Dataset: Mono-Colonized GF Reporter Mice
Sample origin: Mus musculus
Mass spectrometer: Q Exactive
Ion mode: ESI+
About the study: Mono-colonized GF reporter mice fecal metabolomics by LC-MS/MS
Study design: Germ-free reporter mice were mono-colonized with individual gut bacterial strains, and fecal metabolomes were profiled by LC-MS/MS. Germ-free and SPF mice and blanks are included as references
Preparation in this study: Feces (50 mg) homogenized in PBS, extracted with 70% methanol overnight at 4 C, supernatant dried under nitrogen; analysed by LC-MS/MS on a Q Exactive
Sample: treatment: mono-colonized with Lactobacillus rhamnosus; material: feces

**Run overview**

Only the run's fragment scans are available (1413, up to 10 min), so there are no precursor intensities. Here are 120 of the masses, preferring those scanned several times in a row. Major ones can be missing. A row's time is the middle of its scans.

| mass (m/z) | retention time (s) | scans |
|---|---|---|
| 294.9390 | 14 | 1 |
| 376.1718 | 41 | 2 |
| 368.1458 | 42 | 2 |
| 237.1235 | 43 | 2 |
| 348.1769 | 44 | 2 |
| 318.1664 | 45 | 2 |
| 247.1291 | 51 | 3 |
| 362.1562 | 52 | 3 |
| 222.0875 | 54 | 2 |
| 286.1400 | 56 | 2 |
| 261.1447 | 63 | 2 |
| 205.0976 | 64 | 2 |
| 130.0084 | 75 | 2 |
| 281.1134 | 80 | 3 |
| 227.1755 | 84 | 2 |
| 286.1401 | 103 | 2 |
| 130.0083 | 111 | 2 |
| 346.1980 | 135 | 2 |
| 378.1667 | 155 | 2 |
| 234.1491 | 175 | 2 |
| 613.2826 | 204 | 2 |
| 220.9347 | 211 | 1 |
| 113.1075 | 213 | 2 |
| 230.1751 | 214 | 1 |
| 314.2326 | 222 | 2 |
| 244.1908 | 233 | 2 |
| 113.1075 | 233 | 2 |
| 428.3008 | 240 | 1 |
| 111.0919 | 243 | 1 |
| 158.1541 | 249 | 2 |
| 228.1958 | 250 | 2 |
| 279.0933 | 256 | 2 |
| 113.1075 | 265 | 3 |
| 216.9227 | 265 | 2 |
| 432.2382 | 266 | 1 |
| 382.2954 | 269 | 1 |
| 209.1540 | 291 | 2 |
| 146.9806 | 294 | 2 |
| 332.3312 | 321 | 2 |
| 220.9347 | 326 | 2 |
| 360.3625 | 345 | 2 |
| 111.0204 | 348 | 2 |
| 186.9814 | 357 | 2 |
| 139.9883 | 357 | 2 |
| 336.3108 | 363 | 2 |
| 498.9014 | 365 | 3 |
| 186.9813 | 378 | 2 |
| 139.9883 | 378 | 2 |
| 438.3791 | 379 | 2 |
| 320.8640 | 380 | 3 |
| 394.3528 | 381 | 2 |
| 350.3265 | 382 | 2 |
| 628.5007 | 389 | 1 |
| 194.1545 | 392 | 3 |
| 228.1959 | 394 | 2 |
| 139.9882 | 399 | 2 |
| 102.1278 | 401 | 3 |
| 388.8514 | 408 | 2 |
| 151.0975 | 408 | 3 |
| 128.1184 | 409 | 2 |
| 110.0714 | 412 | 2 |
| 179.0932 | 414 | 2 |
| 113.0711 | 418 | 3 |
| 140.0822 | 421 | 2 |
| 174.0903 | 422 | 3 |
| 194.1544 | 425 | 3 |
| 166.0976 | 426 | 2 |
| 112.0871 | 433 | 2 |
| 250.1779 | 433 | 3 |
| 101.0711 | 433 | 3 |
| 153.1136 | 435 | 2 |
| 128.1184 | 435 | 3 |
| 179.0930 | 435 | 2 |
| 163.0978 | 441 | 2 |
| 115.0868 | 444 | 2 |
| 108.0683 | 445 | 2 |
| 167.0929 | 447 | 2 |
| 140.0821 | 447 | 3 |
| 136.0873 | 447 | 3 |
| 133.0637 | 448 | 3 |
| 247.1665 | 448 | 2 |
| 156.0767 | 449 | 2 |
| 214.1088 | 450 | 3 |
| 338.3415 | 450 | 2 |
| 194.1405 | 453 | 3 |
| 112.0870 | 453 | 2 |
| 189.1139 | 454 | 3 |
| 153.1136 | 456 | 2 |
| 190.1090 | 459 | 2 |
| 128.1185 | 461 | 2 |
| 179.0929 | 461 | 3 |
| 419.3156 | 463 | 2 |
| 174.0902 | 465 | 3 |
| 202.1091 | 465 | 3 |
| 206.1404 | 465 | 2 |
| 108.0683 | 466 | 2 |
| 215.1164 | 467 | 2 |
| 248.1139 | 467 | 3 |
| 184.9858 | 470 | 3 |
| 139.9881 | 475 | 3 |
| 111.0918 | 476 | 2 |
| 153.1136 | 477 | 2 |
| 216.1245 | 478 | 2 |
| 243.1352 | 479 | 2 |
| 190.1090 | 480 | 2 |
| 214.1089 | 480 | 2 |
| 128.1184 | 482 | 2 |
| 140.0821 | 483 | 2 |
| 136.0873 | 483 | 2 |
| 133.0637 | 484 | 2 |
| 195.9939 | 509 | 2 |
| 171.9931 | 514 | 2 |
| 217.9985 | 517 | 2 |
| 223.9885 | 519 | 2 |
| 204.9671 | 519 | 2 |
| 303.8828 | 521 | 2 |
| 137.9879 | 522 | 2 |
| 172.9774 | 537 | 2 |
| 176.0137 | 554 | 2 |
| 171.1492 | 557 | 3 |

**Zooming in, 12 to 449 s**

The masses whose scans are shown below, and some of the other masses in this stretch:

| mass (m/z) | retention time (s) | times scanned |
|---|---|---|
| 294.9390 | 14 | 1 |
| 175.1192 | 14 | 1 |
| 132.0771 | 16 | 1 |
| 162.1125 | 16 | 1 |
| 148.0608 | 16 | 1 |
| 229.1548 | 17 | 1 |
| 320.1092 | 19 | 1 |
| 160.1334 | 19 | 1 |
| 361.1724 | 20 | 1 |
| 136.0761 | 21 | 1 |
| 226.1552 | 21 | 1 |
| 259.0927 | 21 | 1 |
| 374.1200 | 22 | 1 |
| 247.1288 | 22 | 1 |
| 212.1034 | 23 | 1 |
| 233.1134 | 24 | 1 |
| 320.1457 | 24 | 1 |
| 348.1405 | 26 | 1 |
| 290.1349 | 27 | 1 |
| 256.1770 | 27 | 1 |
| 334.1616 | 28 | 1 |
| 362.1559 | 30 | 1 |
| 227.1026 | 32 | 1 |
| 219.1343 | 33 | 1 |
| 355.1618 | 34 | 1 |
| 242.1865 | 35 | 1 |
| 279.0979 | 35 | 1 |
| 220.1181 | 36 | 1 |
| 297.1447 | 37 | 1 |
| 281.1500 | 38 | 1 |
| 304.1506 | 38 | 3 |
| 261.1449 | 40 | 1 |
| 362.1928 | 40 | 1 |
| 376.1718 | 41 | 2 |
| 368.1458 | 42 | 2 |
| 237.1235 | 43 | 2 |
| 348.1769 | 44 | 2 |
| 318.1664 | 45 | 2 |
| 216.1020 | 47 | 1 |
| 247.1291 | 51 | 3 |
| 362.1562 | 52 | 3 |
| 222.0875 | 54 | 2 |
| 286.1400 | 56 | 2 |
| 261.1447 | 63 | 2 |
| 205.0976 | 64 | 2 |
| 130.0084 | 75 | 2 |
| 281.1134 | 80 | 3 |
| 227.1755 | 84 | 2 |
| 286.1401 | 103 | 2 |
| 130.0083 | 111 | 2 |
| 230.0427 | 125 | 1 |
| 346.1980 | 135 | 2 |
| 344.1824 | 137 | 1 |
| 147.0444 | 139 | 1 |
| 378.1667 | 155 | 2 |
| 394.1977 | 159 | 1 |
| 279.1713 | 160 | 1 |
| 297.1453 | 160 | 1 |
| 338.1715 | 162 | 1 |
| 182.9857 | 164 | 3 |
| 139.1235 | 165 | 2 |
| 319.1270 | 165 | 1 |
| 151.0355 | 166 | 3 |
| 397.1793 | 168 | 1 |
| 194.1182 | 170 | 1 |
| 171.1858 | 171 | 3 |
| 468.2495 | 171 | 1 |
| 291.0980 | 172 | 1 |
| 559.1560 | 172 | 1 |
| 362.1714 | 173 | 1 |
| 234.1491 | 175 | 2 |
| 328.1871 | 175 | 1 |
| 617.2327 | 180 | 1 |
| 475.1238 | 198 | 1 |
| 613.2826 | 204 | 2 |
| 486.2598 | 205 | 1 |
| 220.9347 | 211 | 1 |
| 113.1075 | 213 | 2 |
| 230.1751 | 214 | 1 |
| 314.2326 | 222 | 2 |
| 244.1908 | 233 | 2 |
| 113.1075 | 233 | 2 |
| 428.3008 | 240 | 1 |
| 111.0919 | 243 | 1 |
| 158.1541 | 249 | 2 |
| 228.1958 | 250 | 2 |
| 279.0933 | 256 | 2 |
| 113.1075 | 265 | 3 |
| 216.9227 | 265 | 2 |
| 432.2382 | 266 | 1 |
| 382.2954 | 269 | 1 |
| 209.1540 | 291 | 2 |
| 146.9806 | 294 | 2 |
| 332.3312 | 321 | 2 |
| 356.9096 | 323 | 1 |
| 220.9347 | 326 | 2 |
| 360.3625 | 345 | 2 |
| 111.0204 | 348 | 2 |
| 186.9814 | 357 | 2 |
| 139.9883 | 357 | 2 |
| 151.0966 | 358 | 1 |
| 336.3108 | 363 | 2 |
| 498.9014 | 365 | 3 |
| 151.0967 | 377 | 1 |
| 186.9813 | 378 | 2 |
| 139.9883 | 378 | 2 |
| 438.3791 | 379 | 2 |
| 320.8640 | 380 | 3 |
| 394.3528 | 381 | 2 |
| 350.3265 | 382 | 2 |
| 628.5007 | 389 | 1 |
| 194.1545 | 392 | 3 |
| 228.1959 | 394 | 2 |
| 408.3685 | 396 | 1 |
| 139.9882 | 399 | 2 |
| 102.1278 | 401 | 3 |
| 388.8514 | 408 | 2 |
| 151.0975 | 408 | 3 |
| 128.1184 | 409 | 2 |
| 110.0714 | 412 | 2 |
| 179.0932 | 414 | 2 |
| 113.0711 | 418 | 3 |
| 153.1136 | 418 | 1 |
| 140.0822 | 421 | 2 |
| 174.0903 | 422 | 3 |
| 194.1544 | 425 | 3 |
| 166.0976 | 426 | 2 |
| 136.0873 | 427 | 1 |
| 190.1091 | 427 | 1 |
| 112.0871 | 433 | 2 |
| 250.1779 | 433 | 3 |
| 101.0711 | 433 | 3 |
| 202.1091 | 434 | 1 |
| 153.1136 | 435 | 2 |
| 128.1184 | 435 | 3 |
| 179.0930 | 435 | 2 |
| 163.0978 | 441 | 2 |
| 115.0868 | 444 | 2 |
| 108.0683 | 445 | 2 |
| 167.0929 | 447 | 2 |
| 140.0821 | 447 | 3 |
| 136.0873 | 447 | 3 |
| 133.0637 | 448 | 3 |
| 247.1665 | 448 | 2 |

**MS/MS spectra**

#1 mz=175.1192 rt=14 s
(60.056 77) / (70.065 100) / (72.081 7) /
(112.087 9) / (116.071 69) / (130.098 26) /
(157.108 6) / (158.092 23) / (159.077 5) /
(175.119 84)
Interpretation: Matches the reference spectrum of Arginine. Formula C6H14N4O2, ion [M+H]+, structure N=C(N)NCCCC(N)C(=O)O.
Peaks:
70.065 = C4H8N+
72.081 = C4H10N+
112.087 = C5H10N3+ (CH5NO2 lost)
116.071 = C5H10NO2+ (CH5N3 lost)
130.098 = C5H12N3O+ (CH3NO lost)
157.108 = C6H13N4O+ (H2O lost)
158.092 = C6H12N3O2+ (NH3 lost)
175.119 = C6H15N4O2+ (precursor)

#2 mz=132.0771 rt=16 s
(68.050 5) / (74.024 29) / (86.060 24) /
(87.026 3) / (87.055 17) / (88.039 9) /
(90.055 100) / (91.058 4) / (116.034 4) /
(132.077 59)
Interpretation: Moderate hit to Creatine, CN(CC(=O)O)C(=N)N; C4H9N3O2 as [M+H]+. The formula is firmer than the structure.
Peaks:
87.055 = C3H7N2O+ (CH3NO lost)
90.055 = C3H8NO2+ (CH2N2 lost)
132.077 = C4H10N3O2+ (precursor)

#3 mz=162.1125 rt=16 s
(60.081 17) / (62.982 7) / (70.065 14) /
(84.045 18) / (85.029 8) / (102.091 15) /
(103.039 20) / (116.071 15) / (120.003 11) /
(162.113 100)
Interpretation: Composition C7H16NO3+; not identified further. Confidence 1.00.
Peaks:
60.081 = C3H10N+
70.065 = C4H8N+ (C3H8O3 lost)
84.045 = C4H6NO+
85.029 = C4H5O2+
102.091 = C5H12NO+ (C2H4O2 lost)
103.039 = C4H7O3+ (C3H9N lost)
116.071 = C5H10NO2+ (C2H6O lost)
162.113 = C7H16NO3+ (precursor)

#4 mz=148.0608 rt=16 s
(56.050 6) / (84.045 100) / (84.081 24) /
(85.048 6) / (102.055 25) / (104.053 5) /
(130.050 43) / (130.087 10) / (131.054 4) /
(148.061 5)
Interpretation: Putatively glutamic acid (C5H9NO4, [M+H]+): NC(CCC(=O)O)C(=O)O.
Peaks:
56.050 = C3H6N+ (C2H4O4 lost)
84.045 = C4H6NO+ (CH2O2 + H2O lost)
102.055 = C4H8NO2+ (CH2O2 lost)
130.050 = C5H8NO3+ (H2O lost)
148.061 = C5H10NO4+ (precursor)

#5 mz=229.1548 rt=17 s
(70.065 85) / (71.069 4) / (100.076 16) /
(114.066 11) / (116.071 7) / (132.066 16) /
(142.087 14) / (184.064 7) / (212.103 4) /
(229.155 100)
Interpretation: Composition C11H21N2O3+; not identified further. Confidence 0.99.
Peaks:
70.065 = C4H8N+
100.076 = C5H10NO+
116.071 = C5H10NO2+
132.066 = C5H10NO3+ (C6H11N lost)
142.087 = C7H12NO2+ (C4H9NO lost)
229.155 = C11H21N2O3+ (precursor)
Candidates for C11H20N2O3 [M]+, with the chance of each:
Tmap, CC(C(=O)N1CCCC1C(=O)[O-])[N+](C)(C)C (11%)
none of these (89%)

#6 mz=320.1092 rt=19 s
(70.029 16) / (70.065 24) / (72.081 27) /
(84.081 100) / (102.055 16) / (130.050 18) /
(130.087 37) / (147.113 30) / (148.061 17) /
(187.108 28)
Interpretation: Ion C11H18N3O8+, likely [M+H]+ of C11H17N3O8; structure open. Confidence 1.00.
Peaks:
70.029 = C3H4NO+
70.065 = C4H8N+
72.081 = C4H10N+
84.081 = C5H10N+
102.055 = C4H8NO2+
130.050 = C5H8NO3+
130.087 = C6H12NO2+
147.113 = C6H15N2O2+
148.061 = C5H10NO4+
187.108 = C8H15N2O3+
Candidates for C11H17N3O8 [M+H]+, with the chance of each:
Asp-Gly-Glu, NC(CC(=O)O)C(=O)NCC(=O)NC(CCC(=O)O)C(=O)O (26%)
none of these (74%)

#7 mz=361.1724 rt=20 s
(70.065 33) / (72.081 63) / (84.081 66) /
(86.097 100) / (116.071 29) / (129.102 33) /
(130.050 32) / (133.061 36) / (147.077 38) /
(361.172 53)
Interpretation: Ion C14H25N4O7+, likely [M+H]+ of C14H24N4O7; structure open. Confidence 0.98. Likely class: Polypeptides.
Peaks:
70.065 = C4H8N+
72.081 = C4H10N+
84.081 = C5H10N+
86.097 = C5H12N+
116.071 = C5H10NO2+
129.102 = C6H13N2O+
130.050 = C5H8NO3+
133.061 = C4H9N2O3+
147.077 = C5H11N2O3+
361.172 = C14H25N4O7+ (precursor)

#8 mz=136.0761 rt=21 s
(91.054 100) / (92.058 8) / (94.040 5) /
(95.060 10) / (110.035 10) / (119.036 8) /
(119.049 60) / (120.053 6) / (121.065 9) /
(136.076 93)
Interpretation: Composition C8H10NO+; not identified further. May be an in-source fragment. Confidence 1.00.
Peaks:
91.054 = C7H7+ (CH3NO lost)
119.049 = C8H7O+ (NH3 lost)
136.076 = C8H10NO+ (precursor)

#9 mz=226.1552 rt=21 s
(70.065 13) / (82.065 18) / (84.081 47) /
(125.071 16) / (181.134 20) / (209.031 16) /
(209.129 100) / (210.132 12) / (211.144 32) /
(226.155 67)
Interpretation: Ion C11H20N3O2+, likely [M+H]+ of C11H19N3O2; structure open. Confidence 0.78.
Peaks:
70.065 = C4H8N+
82.065 = C5H8N+
84.081 = C5H10N+
125.071 = C6H9N2O+
181.134 = C10H17N2O+ (CH3NO lost)
209.129 = C11H17N2O2+ (NH3 lost)
226.155 = C11H20N3O2+ (precursor)
Candidates for C11H19N3O2 [M+H]+, with the chance of each:
NCCCCC1NC(=O)C2CCCN2C1=O (33%)
none of these (67%)

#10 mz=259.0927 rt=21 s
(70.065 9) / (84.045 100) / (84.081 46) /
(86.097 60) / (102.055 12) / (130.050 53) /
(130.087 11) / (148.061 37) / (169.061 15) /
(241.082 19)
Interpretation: Composition C10H15N2O6+; not identified further. Confidence 1.00.
Peaks:
70.065 = C4H8N+
84.045 = C4H6NO+
84.081 = C5H10N+
86.097 = C5H12N+
102.055 = C4H8NO2+
130.050 = C5H8NO3+
130.087 = C6H12NO2+
148.061 = C5H10NO4+
169.061 = C7H9N2O3+ (C3H6O3 lost)
241.082 = C10H13N2O5+ (H2O lost)

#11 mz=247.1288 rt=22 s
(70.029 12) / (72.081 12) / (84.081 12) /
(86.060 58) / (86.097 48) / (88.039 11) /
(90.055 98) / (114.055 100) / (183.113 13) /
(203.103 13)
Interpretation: Ion C10H19N2O5+, likely [M+H]+ of C10H18N2O5; structure open. Confidence 0.91.
Peaks:
70.029 = C3H4NO+
72.081 = C4H10N+
84.081 = C5H10N+
86.060 = C4H8NO+
86.097 = C5H12N+
88.039 = C3H6NO2+
90.055 = C3H8NO2+
114.055 = C5H8NO2+
183.113 = C9H15N2O2+ (CH2O2 + H2O lost)
203.103 = C8H15N2O4+ (C2H4O lost)
Candidates for C10H18N2O5 [M+H]+, with the chance of each:
CC(O)CC(=O)NC(C)C(=O)NC(C)C(=O)O (in silico) (14%)
none of these (86%)

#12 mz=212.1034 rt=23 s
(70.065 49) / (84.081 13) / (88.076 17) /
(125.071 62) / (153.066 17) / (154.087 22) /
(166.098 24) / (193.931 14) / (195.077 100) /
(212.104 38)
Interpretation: Composition C9H14N3O3+; not identified further. Confidence 1.00.
Peaks:
70.065 = C4H8N+
84.081 = C5H10N+
88.076 = C4H10NO+
125.071 = C6H9N2O+ (C3H5NO2 lost)
153.066 = C7H9N2O2+ (C2H5NO lost)
154.087 = C8H12NO2+ (CH2N2O lost)
166.098 = C8H12N3O+ (CH2O2 lost)
195.077 = C9H11N2O3+ (NH3 lost)
212.104 = C9H14N3O3+ (precursor)

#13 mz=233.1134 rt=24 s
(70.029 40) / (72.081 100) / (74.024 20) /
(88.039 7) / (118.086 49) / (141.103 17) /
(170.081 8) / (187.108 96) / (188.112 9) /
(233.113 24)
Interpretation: Composition C9H17N2O5+; not identified further. Confidence 1.00.
Peaks:
70.029 = C3H4NO+
72.081 = C4H10N+
74.024 = C2H4NO2+
88.039 = C3H6NO2+
118.086 = C5H12NO2+
141.103 = C7H13N2O+ (C2H4O4 lost)
170.081 = C8H12NO3+ (CH5NO2 lost)
187.108 = C8H15N2O3+ (CH2O2 lost)
233.113 = C9H17N2O5+ (precursor)

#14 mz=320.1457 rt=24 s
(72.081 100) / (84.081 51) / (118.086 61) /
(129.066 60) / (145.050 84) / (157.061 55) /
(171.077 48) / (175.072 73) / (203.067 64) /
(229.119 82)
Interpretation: Ion C12H22N3O7+, likely [M+H]+ of C12H21N3O7; structure open. Confidence 1.00.
Peaks:
72.081 = C4H10N+
84.081 = C5H10N+
118.086 = C5H12NO2+
129.066 = C5H9N2O2+
145.050 = C6H9O4+
157.061 = C6H9N2O3+
171.077 = C7H11N2O3+
175.072 = C6H11N2O4+
203.067 = C7H11N2O5+
229.119 = C10H17N2O4+ (C2H5NO3 lost)

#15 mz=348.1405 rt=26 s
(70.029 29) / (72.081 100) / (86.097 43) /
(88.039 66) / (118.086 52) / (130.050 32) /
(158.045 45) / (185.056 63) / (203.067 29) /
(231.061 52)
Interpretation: Ion C13H22N3O8+, likely [M+H]+ of C13H21N3O8; structure open. Confidence 1.00.
Peaks:
70.029 = C3H4NO+
72.081 = C4H10N+
86.097 = C5H12N+
88.039 = C3H6NO2+
118.086 = C5H12NO2+
130.050 = C5H8NO3+
158.045 = C6H8NO4+
185.056 = C7H9N2O4+
203.067 = C7H11N2O5+
231.061 = C8H11N2O6+
Candidates for C13H21N3O8 [M+H]+, with the chance of each:
Asp-Asp-Val, CC(C)C(NC(=O)C(CC(=O)O)NC(=O)C(N)CC(=O)O)C(=O)O (47%)
none of these (53%)

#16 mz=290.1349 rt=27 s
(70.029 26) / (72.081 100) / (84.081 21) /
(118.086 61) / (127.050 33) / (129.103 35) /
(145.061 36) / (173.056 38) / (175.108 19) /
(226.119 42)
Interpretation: Ion C11H20N3O6+, likely [M+H]+ of C11H19N3O6; structure open. Confidence 0.99.
Peaks:
70.029 = C3H4NO+
72.081 = C4H10N+
84.081 = C5H10N+
118.086 = C5H12NO2+
127.050 = C5H7N2O2+
129.103 = C6H13N2O+
145.061 = C5H9N2O3+
173.056 = C6H9N2O4+
175.108 = C7H15N2O3+
226.119 = C10H16N3O3+ (CH2O2 + H2O lost)
Candidates for C11H19N3O6 [M+H]+, with the chance of each:
Asp-Gly-Val, CC(C)C(NC(=O)CNC(=O)C(N)CC(=O)O)C(=O)O (14%)
CC(C)C(NC(=O)CNC(=O)CC(N)C(=O)O)C(=O)O (in silico) (4%)
none of these (82%)

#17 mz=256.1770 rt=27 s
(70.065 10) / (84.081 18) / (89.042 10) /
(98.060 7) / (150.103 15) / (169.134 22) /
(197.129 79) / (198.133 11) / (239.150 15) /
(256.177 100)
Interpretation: Tentative composition C11H22N5O2+. Confidence 0.81.
Peaks:
70.065 = C4H8N+
84.081 = C5H10N+
98.060 = C5H8NO+
150.103 = C8H12N3+
169.134 = C9H17N2O+ (C2H5N3O lost)
197.129 = C10H17N2O2+ (CH5N3 lost)
239.150 = C11H19N4O2+ (NH3 lost)
256.177 = C11H22N5O2+ (precursor)

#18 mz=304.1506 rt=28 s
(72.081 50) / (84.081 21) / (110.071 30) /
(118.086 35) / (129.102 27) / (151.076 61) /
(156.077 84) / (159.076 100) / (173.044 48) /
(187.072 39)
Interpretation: Ion C12H22N3O6+, likely [M+H]+ of C12H21N3O6; structure open. Confidence 0.99.
Peaks:
72.081 = C4H10N+
84.081 = C5H10N+
110.071 = C5H8N3+
118.086 = C5H12NO2+
129.102 = C6H13N2O+
151.076 = C9H11O2+
156.077 = C6H10N3O2+
159.076 = C6H11N2O3+
187.072 = C7H11N2O4+

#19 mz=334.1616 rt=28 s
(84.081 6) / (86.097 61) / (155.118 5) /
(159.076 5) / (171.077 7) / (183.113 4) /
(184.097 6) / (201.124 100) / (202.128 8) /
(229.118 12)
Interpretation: Ion C13H24N3O7+, likely [M+H]+ of C13H23N3O7; structure open. Confidence 0.98.
Peaks:
84.081 = C5H10N+
86.097 = C5H12N+
155.118 = C8H15N2O+
159.076 = C6H11N2O3+
171.077 = C7H11N2O3+
183.113 = C9H15N2O2+
184.097 = C9H14NO3+
201.124 = C9H17N2O3+
229.118 = C10H17N2O4+

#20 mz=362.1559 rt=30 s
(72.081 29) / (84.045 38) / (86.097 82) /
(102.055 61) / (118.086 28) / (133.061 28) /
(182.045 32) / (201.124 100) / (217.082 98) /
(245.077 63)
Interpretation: Ion C14H24N3O8+, likely [M+H]+ of C14H23N3O8; structure open. Confidence 1.00.
Peaks:
72.081 = C4H10N+
84.045 = C4H6NO+
86.097 = C5H12N+
102.055 = C4H8NO2+
118.086 = C5H12NO2+
133.061 = C4H9N2O3+
182.045 = C8H8NO4+
201.124 = C9H17N2O3+
217.082 = C8H13N2O5+
245.077 = C9H13N2O6+
Candidates for C14H23N3O8 [M+H]+, with the chance of each:
Asp-Glu-Val, CC(C)C(NC(=O)C(CCC(=O)O)NC(=O)C(N)CC(=O)O)C(=O)O (45%)
none of these (55%)

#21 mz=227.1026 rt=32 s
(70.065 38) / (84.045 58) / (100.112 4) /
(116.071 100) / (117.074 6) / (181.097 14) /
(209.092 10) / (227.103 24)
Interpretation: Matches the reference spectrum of PyroGlu-Pro. Formula C10H14N2O4, ion [M+H]+, structure O=C1CCC(C(=O)N2CCCC2C(=O)O)N1.
Peaks:
70.065 = C4H8N+ pyrrolinium (proline/pyrrolidine immonium)
84.045 = C4H6NO+
116.071 = C5H10NO2+
181.097 = C9H13N2O2+ (CH2O2 lost)
209.092 = C10H13N2O3+ (H2O lost)
227.103 = C10H15N2O4+ (precursor)

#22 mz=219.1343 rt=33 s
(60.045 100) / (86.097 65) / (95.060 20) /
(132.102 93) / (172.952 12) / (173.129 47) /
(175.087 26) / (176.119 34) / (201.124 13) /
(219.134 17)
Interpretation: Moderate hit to Serylleucine, C(C)(C)CC(NC(=O)C(N)CO)C(=O)O; C9H18N2O4 as [M+H]+. The formula is firmer than the structure. Ambiguous: Ser-Ile (CCC(C)C(NC(=O)C(N)CO)C(=O)O) fits too.
Peaks:
60.045 = C2H6NO+
86.097 = C5H12N+
132.102 = C6H14NO2+ (C3H5NO2 lost)
173.129 = C8H17N2O2+ (CH2O2 lost)
201.124 = C9H17N2O3+ (H2O lost)
219.134 = C9H19N2O4+ (precursor)

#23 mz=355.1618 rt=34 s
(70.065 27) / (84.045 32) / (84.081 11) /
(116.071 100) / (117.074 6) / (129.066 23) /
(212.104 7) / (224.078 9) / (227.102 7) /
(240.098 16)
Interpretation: Ion C15H23N4O6+, likely [M+H]+ of C15H22N4O6; structure open. Confidence 0.98.
Peaks:
70.065 = C4H8N+
84.045 = C4H6NO+
84.081 = C5H10N+
116.071 = C5H10NO2+
129.066 = C5H9N2O2+
212.104 = C9H14N3O3+
227.102 = C10H15N2O4+
240.098 = C10H14N3O4+
Candidates for C15H22N4O6 [M+H]+, with the chance of each:
NC(=O)CCC(NC(=O)C1CCC(=O)N1)C(=O)N1CCCC1C(=O)O (in silico) (22%)
none of these (78%)

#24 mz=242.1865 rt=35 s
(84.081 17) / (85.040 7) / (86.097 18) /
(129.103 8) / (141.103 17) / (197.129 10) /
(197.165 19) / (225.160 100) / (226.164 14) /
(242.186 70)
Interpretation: Ion C12H24N3O2+, likely [M+H]+ of C12H23N3O2; structure open. Confidence 0.73.
Peaks:
84.081 = C5H10N+
85.040 = C3H5N2O+
86.097 = C5H12N+
129.103 = C6H13N2O+
141.103 = C7H13N2O+
197.129 = C10H17N2O2+ (C2H7N lost)
197.165 = C11H21N2O+ (CH3NO lost)
225.160 = C12H21N2O2+ (NH3 lost)
242.186 = C12H24N3O2+ (precursor)
Candidates for C12H23N3O2 [M+H]+, with the chance of each:
3-(4-aminobutyl)-6-(2-methylpropyl)piperazine-2,5-dione, CC(C)CC1NC(=O)C(CCCCN)NC1=O (40%)
3-(4-aminobutyl)-6-[(2S)-butan-2-yl]piperazine-2,5-dione, CCC(C)C1NC(=O)C(CCCCN)NC1=O (in silico) (10%)
none of these (50%)

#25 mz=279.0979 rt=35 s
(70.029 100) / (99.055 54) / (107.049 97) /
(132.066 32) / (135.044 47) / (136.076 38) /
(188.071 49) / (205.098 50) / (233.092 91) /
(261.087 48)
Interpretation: Ion C13H15N2O5+, likely [M+H]+ of C13H14N2O5; structure open. Confidence 0.96.
Peaks:
70.029 = C3H4NO+
99.055 = C4H7N2O+
107.049 = C7H7O+
132.066 = C5H10NO3+
135.044 = C8H7O2+
136.076 = C8H10NO+
188.071 = C11H10NO2+ (C2H5NO3 lost)
205.098 = C11H13N2O2+ (C2H2O3 lost)
233.092 = C12H13N2O3+ (CH2O2 lost)
261.087 = C13H13N2O4+ (H2O lost)
Candidates for C13H14N2O5 [M+H]+, with the chance of each:
O=C(O)CC1NC(=O)C(Cc2ccc(O)cc2)NC1=O (in silico) (13%)
none of these (87%)

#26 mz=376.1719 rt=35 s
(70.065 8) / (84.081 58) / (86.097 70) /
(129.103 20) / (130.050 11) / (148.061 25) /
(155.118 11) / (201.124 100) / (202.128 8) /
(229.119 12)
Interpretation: Ion C15H26N3O8+, likely [M+H]+ of C15H25N3O8; structure open. Confidence 0.95.
Peaks:
70.065 = C4H8N+
84.081 = C5H10N+
86.097 = C5H12N+
129.103 = C6H13N2O+
130.050 = C5H8NO3+
148.061 = C5H10NO4+
155.118 = C8H15N2O+
201.124 = C9H17N2O3+
229.119 = C10H17N2O4+
Candidates for C15H25N3O8 [M+H]+, with the chance of each:
Asp-Ile-Glu, CCC(C)C(NC(=O)C(N)CC(=O)O)C(=O)NC(CCC(=O)O)C(=O)O (7%)
Asp-Leu-Glu, CC(C)CC(NC(=O)C(N)CC(=O)O)C(=O)NC(CCC(=O)O)C(=O)O (5%)
none of these (88%)

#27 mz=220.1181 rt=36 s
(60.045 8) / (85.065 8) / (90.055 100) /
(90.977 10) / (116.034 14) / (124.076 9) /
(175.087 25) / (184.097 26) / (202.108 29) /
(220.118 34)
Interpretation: Formula C9H17NO5, ion [M+H]+. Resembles pantothenic acid (CC(C)(CO)C(O)C(=O)NCCC(=O)O) but not peak for peak; possibly an isomer.
Peaks:
85.065 = C5H9O+
90.055 = C3H8NO2+
116.034 = C4H6NO3+
124.076 = C7H10NO+
184.097 = C9H14NO3+ (2 H2O lost)
202.108 = C9H16NO4+ (H2O lost)
220.118 = C9H18NO5+ (precursor)

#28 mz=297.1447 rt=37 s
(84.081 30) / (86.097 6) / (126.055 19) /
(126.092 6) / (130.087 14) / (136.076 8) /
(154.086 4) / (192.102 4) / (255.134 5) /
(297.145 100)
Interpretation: Ion C14H21N2O5+, likely [M+H]+ of C14H20N2O5; structure open. Confidence 0.95. Likely class: Carboxylic acids and derivatives.
Peaks:
84.081 = C5H10N+
86.097 = C5H12N+
126.055 = C6H8NO2+
126.092 = C7H12NO+
130.087 = C6H12NO2+
136.076 = C8H10NO+
154.086 = C8H12NO2+
192.102 = C11H14NO2+
255.134 = C12H19N2O4+ (C2H2O lost)
297.145 = C14H21N2O5+ (precursor)
Candidates, with the chance of each:
CC(=O)NC(CCCCn1cc(O)c(=O)cc1C)C(=O)O as [M+H]+ (in silico) (7%)
CC(=O)NC(CCCC[n+]1cc(O)cc(CO)c1)C(=O)O as [M]+ (4%)
CC(=O)NC(CCCCn1ccc(=O)c(O)c1C)C(=O)O as [M+H]+ (in silico) (4%)
none of these (85%)

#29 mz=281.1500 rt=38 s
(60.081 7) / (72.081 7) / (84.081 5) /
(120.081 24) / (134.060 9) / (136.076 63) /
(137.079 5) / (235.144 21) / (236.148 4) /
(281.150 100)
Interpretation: Ion C14H21N2O4+, likely [M+H]+ of C14H20N2O4; structure open. Confidence 0.95. Likely class: Carboxylic acids and derivatives.
Peaks:
60.081 = C3H10N+
72.081 = C4H10N+
84.081 = C5H10N+
120.081 = C8H10N+
134.060 = C8H8NO+
136.076 = C8H10NO+
235.144 = C13H19N2O2+ (CH2O2 lost)
281.150 = C14H21N2O4+ (precursor)
Candidates for C14H20N2O4 [M+H]+, with the chance of each:
Val-Tyr, CC(C)C(N)C(=O)NC(Cc1ccc(O)cc1)C(=O)O (17%)
Tyrosyl-Valine, CC(C)C(NC(=O)C(N)Cc1ccc(O)cc1)C(=O)O (4%)
none of these (79%)

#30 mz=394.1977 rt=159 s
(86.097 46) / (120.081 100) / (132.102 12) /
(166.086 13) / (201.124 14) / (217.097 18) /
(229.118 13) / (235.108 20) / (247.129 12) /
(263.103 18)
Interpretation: Ion C19H28N3O6+, likely [M+H]+ of C19H27N3O6; structure open. Confidence 0.98.
Peaks:
86.097 = C5H12N+
120.081 = C8H10N+
132.102 = C6H14NO2+
166.086 = C9H12NO2+
201.124 = C9H17N2O3+
217.097 = C12H13N2O2+
229.118 = C10H17N2O4+
235.108 = C12H15N2O3+
247.129 = C10H19N2O5+
263.103 = C13H15N2O4+
Candidates for C19H27N3O6 [M+H]+, with the chance of each:
Phe-Asp-Ile, CCC(C)C(NC(=O)C(CC(=O)O)NC(=O)C(N)Cc1ccccc1)C(=O)O (19%)
Phe-Asp-Leu, CC(C)CC(NC(=O)C(CC(=O)O)NC(=O)C(N)Cc1ccccc1)C(=O)O (13%)
none of these (68%)

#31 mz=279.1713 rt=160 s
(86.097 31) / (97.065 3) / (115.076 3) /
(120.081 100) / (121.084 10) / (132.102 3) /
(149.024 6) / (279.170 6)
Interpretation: [M+H]+ of C15H22N2O3; a weak lead is H-Phe-Leu-OH, CC(C)CC(NC(=O)C(N)Cc1ccccc1)C(=O)O or something close to it. Confidence 0.55.
Peaks:
86.097 = C5H12N+
120.081 = C8H10N+
149.024 = C8H5O3+
279.170 = C15H23N2O3+ (precursor)

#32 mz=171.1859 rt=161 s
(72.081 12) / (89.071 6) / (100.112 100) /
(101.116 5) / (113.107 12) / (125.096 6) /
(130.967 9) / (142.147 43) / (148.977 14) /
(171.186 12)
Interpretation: Ion C10H23N2+, likely [M+H]+ of C10H22N2; structure open. Confidence 0.88.
Peaks:
72.081 = C4H10N+ (C6H13N lost)
100.112 = C6H14N+ (C4H9N lost)
113.107 = C6H13N2+ (C4H10 lost)
171.186 = C10H23N2+ (precursor)
Candidates for C10H22N2 [M+H]+, with the chance of each:
N,N,N',N'-tetraethylethene-1,2-diamine, CCN(C=CN(CC)CC)CC (17%)
none of these (83%)

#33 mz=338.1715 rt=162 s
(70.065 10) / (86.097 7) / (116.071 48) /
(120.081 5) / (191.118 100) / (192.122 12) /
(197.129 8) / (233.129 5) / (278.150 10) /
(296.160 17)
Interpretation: Ion C16H24N3O5+, likely [M+H]+ of C16H23N3O5; structure open. This scan alone may not settle the call. Confidence 0.77.
Peaks:
70.065 = C4H8N+
86.097 = C5H12N+
116.071 = C5H10NO2+
120.081 = C8H10N+
191.118 = C11H15N2O+
197.129 = C10H17N2O2+
233.129 = C13H17N2O2+
278.150 = C14H20N3O3+ (C2H4O2 lost)
296.160 = C14H22N3O4+ (C2H2O lost)
Candidates for C16H23N3O5 [M+H]+, with the chance of each:
COc1cc(C=CC(=O)NCCCCNC(N)=O)cc(OC)c1O (in silico) (14%)
none of these (86%)

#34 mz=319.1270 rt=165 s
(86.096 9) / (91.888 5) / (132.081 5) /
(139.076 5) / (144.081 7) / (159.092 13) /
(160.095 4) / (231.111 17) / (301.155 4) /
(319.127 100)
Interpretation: Tentative composition C14H20N2NaO5+. This scan alone may not settle the call. Confidence 0.79.
Peaks:
86.096 = C5H12N+
132.081 = C9H10N+
139.076 = C8H11O2+
144.081 = C10H10N+
159.092 = C10H11N2+
231.111 = C11H16N2NaO2+ (C3H4O3 lost)
319.127 = C14H20N2NaO5+ (precursor)

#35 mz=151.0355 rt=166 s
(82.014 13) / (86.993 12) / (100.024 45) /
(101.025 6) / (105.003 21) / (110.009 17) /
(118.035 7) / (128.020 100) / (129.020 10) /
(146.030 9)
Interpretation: Likely magnesium adduct ion: MgC5H7N2O2+. Confidence 0.79.

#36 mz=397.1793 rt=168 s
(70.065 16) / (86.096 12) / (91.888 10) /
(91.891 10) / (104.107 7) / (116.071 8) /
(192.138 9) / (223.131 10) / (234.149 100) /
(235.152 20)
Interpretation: Tentative composition C19H29N2O5S+. Confidence 0.53.
Peaks:
70.065 = C4H8N+
86.096 = C5H12N+
104.107 = C5H14NO+
116.071 = C5H10NO2+
192.138 = C12H18NO+
234.149 = C14H20NO2+

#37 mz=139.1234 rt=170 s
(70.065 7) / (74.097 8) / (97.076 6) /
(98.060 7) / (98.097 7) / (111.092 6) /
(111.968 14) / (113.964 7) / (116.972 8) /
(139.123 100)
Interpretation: Tentative composition C8H15N2+. The call may need more than this one scan.

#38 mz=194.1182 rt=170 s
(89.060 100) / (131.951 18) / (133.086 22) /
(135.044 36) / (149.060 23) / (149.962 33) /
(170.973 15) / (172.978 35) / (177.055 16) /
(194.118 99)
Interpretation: Ion C11H16NO2+, likely [M+H]+ of C11H15NO2; structure open. This scan alone may not settle the call. Confidence 0.81.
Peaks:
135.044 = C8H7O2+ (C3H9N lost)
149.060 = C9H9O2+ (C2H7N lost)
194.118 = C11H16NO2+ (precursor)

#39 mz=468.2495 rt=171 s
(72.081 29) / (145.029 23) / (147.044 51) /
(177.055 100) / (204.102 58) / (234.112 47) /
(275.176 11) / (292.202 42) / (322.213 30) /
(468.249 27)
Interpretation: [M+H]+ of C26H33N3O5; a weak lead is COc1cc(C=CC(=O)NCCCCNCCCNC(=O)C=Cc2ccc(O)cc2)ccc1O or something close to it. Confidence 0.52.
Peaks:
72.081 = C4H10N+
145.029 = C9H5O2+
147.044 = C9H7O2+
177.055 = C10H9O3+
204.102 = C12H14NO2+
234.112 = C13H16NO3+
275.176 = C16H23N2O2+
292.202 = C16H26N3O2+
322.213 = C17H28N3O3+
468.249 = C26H34N3O5+ (precursor)
Candidates for C26H33N3O5 [M+H]+, with the chance of each:
COc1cc(C=CC(=O)NCCCCNCCCNC(=O)C=Cc2ccc(O)cc2)ccc1O (4%)
COc1cc(C=CC(=O)NCCCN(CCCCN)C(=O)C=Cc2ccc(O)cc2)ccc1O (4%)
COc1cc(C=CC(=O)NCCCNCCCCNC(=O)C=Cc2ccc(O)cc2)ccc1O (3%)
COc1cc(C=CC(=O)N(CCCCN)CCCNC(=O)C=Cc2ccc(O)cc2)ccc1O (3%)
none of these (86%)

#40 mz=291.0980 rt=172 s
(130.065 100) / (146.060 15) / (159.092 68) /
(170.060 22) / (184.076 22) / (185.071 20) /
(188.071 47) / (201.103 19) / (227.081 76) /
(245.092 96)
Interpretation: Tentatively Malonyltryptophan, O=C(O)CC(=O)NC(Cc1c[nH]c2ccccc12)C(=O)O (C14H14N2O5, [M+H]+). Confidence 0.66.
Peaks:
130.065 = C9H8N+
146.060 = C9H8NO+
159.092 = C10H11N2+
170.060 = C11H8NO+
184.076 = C12H10NO+
185.071 = C11H9N2O+
188.071 = C11H10NO2+
201.103 = C12H13N2O+ (C2H2O4 lost)
227.081 = C13H11N2O2+ (CH2O2 + H2O lost)
245.092 = C13H13N2O3+ (CH2O2 lost)
Candidates for C14H14N2O5 [M+H]+, with the chance of each:
Malonyltryptophan, O=C(O)CC(=O)NC(Cc1c[nH]c2ccccc12)C(=O)O (66%)
none of these (34%)

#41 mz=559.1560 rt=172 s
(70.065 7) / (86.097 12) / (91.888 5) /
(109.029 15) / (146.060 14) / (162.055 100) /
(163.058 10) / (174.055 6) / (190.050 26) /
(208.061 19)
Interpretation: Low-mass fragments fit 86.097 C5H12N+, 70.065 C4H8N+. Formula candidates: C26H27N2O12+, score 0.08.

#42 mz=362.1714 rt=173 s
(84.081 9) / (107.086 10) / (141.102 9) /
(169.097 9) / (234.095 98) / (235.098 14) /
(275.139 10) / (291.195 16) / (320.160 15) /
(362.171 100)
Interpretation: Mass differences fit C2H2O to 320.160. Low-mass fragments fit 107.086 C8H11+, 84.081 C5H10N+.

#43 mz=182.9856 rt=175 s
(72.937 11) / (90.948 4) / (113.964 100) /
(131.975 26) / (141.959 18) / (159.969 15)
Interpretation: Reads as inorganic or metal-containing ion. Confidence 0.80.

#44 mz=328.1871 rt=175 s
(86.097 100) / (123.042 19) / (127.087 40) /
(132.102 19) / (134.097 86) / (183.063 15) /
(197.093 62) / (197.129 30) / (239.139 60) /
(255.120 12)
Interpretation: Low-mass fragments fit 134.097 C9H12N+, 86.097 C5H12N+. Formula candidates: C15H26N3O5+, score 0.41.

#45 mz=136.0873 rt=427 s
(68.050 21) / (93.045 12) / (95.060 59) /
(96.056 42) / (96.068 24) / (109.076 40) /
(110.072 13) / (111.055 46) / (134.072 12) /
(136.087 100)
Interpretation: Composition C7H10N3+; not identified further. Confidence 0.94.
Peaks:
68.050 = C4H6N+ (C3H4N2 lost)
93.045 = C5H5N2+ (C2H5N lost)
95.060 = C5H7N2+ (C2H3N lost)
96.056 = C4H6N3+ (C3H4 lost)
109.076 = C6H9N2+ (HCN lost)
110.072 = C5H8N3+ (C2H2 lost)
136.087 = C7H10N3+ (precursor)

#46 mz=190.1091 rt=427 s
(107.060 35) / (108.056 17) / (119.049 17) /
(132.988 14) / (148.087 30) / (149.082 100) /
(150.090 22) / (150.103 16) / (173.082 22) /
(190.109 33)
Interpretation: Composition C9H12N5+; not identified further. Confidence 0.99.
Peaks:
107.060 = C6H7N2+ (C3H5N3 lost)
108.056 = C5H6N3+ (C4H6N2 lost)
148.087 = C8H10N3+ (CH2N2 lost)
149.082 = C7H9N4+ (C2H3N lost)
150.090 = C7H10N4+•
150.103 = C8H12N3+ (CN2 lost)
173.082 = C9H9N4+ (NH3 lost)
190.109 = C9H12N5+ (precursor)

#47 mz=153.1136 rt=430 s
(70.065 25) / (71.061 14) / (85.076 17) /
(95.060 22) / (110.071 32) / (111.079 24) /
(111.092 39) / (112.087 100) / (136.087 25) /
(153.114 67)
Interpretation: Composition C7H13N4+; not identified further. Confidence 1.00.
Peaks:
70.065 = C4H8N+ (C3H5N3 lost)
71.061 = C3H7N2+ (C4H6N2 lost)
85.076 = C4H9N2+ (C3H4N2 lost)
95.060 = C5H7N2+ (C2H6N2 lost)
110.071 = C5H8N3+ (C2H5N lost)
111.092 = C6H11N2+ (CH2N2 lost)
112.087 = C5H10N3+ (C2H3N lost)
136.087 = C7H10N3+ (NH3 lost)
153.114 = C7H13N4+ (precursor)

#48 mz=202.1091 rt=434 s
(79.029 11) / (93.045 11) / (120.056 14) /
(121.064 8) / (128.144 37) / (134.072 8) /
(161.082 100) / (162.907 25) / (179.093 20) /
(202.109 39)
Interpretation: Composition C10H12N5+; not identified further. Confidence 0.98.
Peaks:
79.029 = C4H3N2+
93.045 = C5H5N2+
120.056 = C6H6N3+ (C4H6N2 lost)
134.072 = C7H8N3+ (C3H4N2 lost)
161.082 = C8H9N4+ (C2H3N lost)
202.109 = C10H12N5+ (precursor)

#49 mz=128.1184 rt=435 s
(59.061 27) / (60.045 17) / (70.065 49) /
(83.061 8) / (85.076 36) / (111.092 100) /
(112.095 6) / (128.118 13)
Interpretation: Composition C6H14N3+; not identified further. Confidence 1.00.
Peaks:
59.061 = C2H7N2+ (C4H7N lost)
70.065 = C4H8N+ (C2H6N2 lost)
83.061 = C4H7N2+ (C2H7N lost)
85.076 = C4H9N2+ (C2H5N lost)
111.092 = C6H11N2+ (NH3 lost)
128.118 = C6H14N3+ (precursor)
Candidates for C6H13N3 [M+H]+, with the chance of each:
2-(2-methyl-4,5-dihydroimidazol-1-yl)ethanamine, CC1=NCCN1CCN (10%)
none of these (90%)

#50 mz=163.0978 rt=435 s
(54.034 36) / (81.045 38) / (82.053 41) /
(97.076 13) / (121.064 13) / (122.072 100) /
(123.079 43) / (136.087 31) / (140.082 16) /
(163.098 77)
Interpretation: Composition C8H11N4+; not identified further. Confidence 1.00.
Peaks:
54.034 = C3H4N+
81.045 = C4H5N2+ (C4H6N2 lost)
97.076 = C5H9N2+ (C3H2N2 lost)
121.064 = C6H7N3+•
122.072 = C6H8N3+ (C2H3N lost)
123.079 = C6H9N3+•
136.087 = C7H10N3+ (HCN lost)
163.098 = C8H11N4+ (precursor)

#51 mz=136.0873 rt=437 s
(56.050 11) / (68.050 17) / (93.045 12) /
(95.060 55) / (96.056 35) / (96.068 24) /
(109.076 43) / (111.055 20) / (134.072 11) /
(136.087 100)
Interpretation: Composition C7H10N3+; not identified further. Confidence 0.94.
Peaks:
56.050 = C3H6N+ (C4H4N2 lost)
68.050 = C4H6N+ (C3H4N2 lost)
93.045 = C5H5N2+ (C2H5N lost)
95.060 = C5H7N2+ (C2H3N lost)
96.056 = C4H6N3+ (C3H4 lost)
109.076 = C6H9N2+ (HCN lost)
136.087 = C7H10N3+ (precursor)

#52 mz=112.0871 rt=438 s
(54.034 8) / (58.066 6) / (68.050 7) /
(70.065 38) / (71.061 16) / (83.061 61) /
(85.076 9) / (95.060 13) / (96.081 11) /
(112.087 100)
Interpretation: Composition C5H10N3+; not identified further. Confidence 1.00.
Peaks:
54.034 = C3H4N+ (C2H6N2 lost)
58.066 = C3H8N+ (C2H2N2 lost)
68.050 = C4H6N+ (CH4N2 lost)
70.065 = C4H8N+ (CH2N2 lost)
71.061 = C3H7N2+ (C2H3N lost)
83.061 = C4H7N2+ (CH3N lost)
85.076 = C4H9N2+ (HCN lost)
95.060 = C5H7N2+ (NH3 lost)
112.087 = C5H10N3+ (precursor)

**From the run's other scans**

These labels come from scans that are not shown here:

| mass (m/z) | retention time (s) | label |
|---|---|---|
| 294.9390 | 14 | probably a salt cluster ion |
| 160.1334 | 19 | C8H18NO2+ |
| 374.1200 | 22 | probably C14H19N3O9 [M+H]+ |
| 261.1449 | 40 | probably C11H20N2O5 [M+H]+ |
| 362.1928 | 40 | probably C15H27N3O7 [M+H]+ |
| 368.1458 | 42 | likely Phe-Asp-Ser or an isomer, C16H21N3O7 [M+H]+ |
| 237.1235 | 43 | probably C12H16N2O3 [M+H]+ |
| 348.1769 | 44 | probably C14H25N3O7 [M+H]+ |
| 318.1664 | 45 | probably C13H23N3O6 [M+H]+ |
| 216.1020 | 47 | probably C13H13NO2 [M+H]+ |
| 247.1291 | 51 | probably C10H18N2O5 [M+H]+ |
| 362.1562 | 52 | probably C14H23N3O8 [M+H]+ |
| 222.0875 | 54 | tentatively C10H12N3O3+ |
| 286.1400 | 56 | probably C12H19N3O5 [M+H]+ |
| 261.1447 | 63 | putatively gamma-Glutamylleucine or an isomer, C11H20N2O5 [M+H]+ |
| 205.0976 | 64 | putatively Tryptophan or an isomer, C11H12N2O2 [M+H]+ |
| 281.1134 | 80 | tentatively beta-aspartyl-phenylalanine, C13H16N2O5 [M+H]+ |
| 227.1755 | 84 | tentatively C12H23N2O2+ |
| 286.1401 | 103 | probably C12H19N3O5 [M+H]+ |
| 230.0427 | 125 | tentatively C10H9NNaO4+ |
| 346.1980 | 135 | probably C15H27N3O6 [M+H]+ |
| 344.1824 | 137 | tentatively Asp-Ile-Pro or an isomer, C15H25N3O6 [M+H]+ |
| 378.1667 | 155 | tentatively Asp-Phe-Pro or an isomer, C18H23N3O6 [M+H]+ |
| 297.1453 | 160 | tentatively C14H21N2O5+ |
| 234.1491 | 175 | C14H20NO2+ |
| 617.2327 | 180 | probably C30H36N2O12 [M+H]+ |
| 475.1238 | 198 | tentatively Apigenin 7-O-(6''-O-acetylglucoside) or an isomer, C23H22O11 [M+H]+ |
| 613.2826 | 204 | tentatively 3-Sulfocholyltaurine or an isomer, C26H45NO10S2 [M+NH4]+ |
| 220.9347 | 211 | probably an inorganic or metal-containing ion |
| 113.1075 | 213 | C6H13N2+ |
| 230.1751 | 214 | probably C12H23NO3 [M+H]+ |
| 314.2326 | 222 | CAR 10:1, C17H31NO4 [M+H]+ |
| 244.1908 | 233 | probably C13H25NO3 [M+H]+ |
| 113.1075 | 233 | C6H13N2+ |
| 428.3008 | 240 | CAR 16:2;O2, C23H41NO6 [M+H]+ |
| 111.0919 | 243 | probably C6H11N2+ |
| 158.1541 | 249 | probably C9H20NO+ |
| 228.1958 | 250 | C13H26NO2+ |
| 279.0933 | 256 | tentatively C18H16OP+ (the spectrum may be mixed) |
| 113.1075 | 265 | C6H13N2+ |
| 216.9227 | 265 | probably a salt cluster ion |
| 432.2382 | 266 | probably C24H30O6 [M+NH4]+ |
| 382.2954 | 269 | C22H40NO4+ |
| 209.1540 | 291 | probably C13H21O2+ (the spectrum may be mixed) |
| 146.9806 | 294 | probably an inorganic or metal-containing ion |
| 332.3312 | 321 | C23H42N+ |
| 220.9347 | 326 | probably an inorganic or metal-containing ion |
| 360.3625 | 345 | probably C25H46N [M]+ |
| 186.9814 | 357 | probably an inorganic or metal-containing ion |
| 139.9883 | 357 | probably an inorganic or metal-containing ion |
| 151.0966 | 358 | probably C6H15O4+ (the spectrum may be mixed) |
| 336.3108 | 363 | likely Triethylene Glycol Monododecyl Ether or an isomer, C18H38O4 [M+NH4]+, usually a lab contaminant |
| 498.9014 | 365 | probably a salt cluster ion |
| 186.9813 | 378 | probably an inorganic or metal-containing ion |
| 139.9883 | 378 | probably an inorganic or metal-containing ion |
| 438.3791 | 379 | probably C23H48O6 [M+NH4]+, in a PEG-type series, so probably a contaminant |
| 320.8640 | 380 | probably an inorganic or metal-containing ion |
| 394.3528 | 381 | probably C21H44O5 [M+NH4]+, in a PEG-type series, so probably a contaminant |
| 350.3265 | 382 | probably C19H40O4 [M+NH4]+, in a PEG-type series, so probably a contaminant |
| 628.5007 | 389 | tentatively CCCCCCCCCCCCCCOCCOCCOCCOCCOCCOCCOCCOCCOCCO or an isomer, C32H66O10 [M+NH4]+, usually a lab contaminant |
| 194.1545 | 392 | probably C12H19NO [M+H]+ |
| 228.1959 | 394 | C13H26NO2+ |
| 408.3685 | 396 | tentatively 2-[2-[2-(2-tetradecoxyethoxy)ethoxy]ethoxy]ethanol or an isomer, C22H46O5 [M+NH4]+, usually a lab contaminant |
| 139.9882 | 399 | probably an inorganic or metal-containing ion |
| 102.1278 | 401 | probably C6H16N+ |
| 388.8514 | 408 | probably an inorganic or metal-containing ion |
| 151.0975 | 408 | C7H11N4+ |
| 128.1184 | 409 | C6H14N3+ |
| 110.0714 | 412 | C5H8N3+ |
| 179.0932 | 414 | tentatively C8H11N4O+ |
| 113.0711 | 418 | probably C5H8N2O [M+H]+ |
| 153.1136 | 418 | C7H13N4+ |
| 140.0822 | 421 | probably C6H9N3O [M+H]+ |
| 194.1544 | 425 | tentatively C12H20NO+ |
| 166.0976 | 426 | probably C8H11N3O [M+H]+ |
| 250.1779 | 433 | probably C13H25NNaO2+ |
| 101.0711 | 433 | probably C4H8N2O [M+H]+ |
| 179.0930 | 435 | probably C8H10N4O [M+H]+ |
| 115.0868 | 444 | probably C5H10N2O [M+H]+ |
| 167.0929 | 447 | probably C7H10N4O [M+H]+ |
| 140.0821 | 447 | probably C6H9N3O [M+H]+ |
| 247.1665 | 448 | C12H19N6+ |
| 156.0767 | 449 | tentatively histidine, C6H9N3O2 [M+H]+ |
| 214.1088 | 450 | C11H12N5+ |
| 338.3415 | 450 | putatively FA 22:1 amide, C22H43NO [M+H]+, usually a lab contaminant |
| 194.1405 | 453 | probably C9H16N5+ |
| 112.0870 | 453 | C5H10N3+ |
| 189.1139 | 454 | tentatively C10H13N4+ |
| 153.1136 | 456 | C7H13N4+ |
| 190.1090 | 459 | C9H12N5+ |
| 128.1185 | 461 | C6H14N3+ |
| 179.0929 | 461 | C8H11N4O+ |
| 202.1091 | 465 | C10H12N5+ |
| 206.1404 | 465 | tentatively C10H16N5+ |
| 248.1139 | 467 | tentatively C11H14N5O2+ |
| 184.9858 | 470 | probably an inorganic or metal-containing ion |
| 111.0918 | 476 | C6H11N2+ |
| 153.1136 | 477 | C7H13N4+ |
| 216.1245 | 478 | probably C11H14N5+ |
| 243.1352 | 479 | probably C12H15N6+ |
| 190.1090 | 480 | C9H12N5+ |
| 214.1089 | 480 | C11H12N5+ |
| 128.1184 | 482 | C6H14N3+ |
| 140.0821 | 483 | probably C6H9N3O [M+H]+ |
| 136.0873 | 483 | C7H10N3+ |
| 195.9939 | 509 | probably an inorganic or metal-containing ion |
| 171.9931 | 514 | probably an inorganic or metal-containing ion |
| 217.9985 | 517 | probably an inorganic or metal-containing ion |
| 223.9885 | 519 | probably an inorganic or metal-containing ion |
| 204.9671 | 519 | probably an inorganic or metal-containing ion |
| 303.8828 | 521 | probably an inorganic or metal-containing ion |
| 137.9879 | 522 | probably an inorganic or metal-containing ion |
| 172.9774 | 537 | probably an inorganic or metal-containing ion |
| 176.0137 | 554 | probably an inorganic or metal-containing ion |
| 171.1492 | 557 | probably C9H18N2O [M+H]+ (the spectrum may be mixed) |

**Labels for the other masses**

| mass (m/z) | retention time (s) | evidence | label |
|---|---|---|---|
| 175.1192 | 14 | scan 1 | putatively Arginine, C6H14N4O2 [M+H]+ |
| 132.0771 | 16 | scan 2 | tentatively Creatine or an isomer, C4H9N3O2 [M+H]+ |
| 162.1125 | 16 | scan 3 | C7H16NO3+ |
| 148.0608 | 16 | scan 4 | putatively glutamic acid, C5H9NO4 [M+H]+ |
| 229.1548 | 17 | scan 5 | C11H21N2O3+ |
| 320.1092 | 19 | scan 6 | probably C11H17N3O8 [M+H]+ |
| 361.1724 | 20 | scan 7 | probably C14H24N4O7 [M+H]+ |
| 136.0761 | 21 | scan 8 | C8H10NO+ |
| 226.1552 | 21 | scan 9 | probably C11H19N3O2 [M+H]+ |
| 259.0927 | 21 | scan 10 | C10H15N2O6+ |
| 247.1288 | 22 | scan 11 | probably C10H18N2O5 [M+H]+ |
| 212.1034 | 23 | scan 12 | C9H14N3O3+ |
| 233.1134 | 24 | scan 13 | C9H17N2O5+ |
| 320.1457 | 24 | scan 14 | probably C12H21N3O7 [M+H]+ |
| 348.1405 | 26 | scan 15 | probably C13H21N3O8 [M+H]+ |
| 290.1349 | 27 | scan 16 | probably C11H19N3O6 [M+H]+ |
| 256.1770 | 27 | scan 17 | tentatively C11H22N5O2+ |
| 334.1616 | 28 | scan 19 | probably C13H23N3O7 [M+H]+ |
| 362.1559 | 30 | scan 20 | probably C14H23N3O8 [M+H]+ |
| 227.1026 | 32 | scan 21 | putatively PyroGlu-Pro, C10H14N2O4 [M+H]+ |
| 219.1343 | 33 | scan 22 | tentatively Serylleucine or an isomer, C9H18N2O4 [M+H]+ |
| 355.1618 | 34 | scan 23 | probably C15H22N4O6 [M+H]+ |
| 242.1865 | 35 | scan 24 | probably C12H23N3O2 [M+H]+ |
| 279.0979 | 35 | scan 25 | probably C13H14N2O5 [M+H]+ |
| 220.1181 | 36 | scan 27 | tentatively pantothenic acid or an isomer, C9H17NO5 [M+H]+ |
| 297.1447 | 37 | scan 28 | probably C14H20N2O5 [M+H]+ |
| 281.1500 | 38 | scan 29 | probably C14H20N2O4 [M+H]+ |
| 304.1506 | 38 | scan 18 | probably C12H21N3O6 [M+H]+ |
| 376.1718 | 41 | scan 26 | probably C15H25N3O8 [M+H]+ |
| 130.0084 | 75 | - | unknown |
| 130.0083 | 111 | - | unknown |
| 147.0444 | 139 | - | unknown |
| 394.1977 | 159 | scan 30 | probably C19H27N3O6 [M+H]+ |
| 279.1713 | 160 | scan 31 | tentatively H-Phe-Leu-OH or an isomer, C15H22N2O3 [M+H]+ |
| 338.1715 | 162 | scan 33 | probably C16H23N3O5 [M+H]+ |
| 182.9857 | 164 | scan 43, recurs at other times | probably an inorganic or metal-containing ion (perhaps background, or a peak's tail) |
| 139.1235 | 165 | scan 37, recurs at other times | tentatively C8H15N2+ (perhaps background, or a peak's tail) |
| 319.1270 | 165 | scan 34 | tentatively C14H20N2NaO5+ |
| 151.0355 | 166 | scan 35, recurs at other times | probably a magnesium adduct ion (perhaps background, or a peak's tail) |
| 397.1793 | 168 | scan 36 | tentatively C19H29N2O5S+ |
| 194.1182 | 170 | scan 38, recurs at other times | probably C11H15NO2 [M+H]+ (perhaps background, or a peak's tail) |
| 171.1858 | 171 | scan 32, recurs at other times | probably C10H22N2 [M+H]+ (perhaps background, or a peak's tail) |
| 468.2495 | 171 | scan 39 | tentatively COc1cc(C=CC(=O)NCCCCNCCCNC(=O)C=Cc2ccc(O)cc2)ccc1O or an isomer, C26H33N3O5 [M+H]+ |
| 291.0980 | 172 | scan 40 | tentatively Malonyltryptophan, C14H14N2O5 [M+H]+ |
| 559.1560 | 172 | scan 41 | unknown |
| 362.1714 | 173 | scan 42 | unknown |
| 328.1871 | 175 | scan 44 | unknown |
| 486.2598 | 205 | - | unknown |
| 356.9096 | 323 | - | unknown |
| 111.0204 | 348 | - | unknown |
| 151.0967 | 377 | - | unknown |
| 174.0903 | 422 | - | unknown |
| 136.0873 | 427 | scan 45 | C7H10N3+ |
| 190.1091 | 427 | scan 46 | C9H12N5+ |
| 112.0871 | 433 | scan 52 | C5H10N3+ |
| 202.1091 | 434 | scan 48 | C10H12N5+ |
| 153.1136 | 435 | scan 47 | C7H13N4+ |
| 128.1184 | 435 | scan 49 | C6H14N3+ |
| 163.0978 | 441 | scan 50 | C8H11N4+ |
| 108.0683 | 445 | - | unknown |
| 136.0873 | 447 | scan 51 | C7H10N3+ |
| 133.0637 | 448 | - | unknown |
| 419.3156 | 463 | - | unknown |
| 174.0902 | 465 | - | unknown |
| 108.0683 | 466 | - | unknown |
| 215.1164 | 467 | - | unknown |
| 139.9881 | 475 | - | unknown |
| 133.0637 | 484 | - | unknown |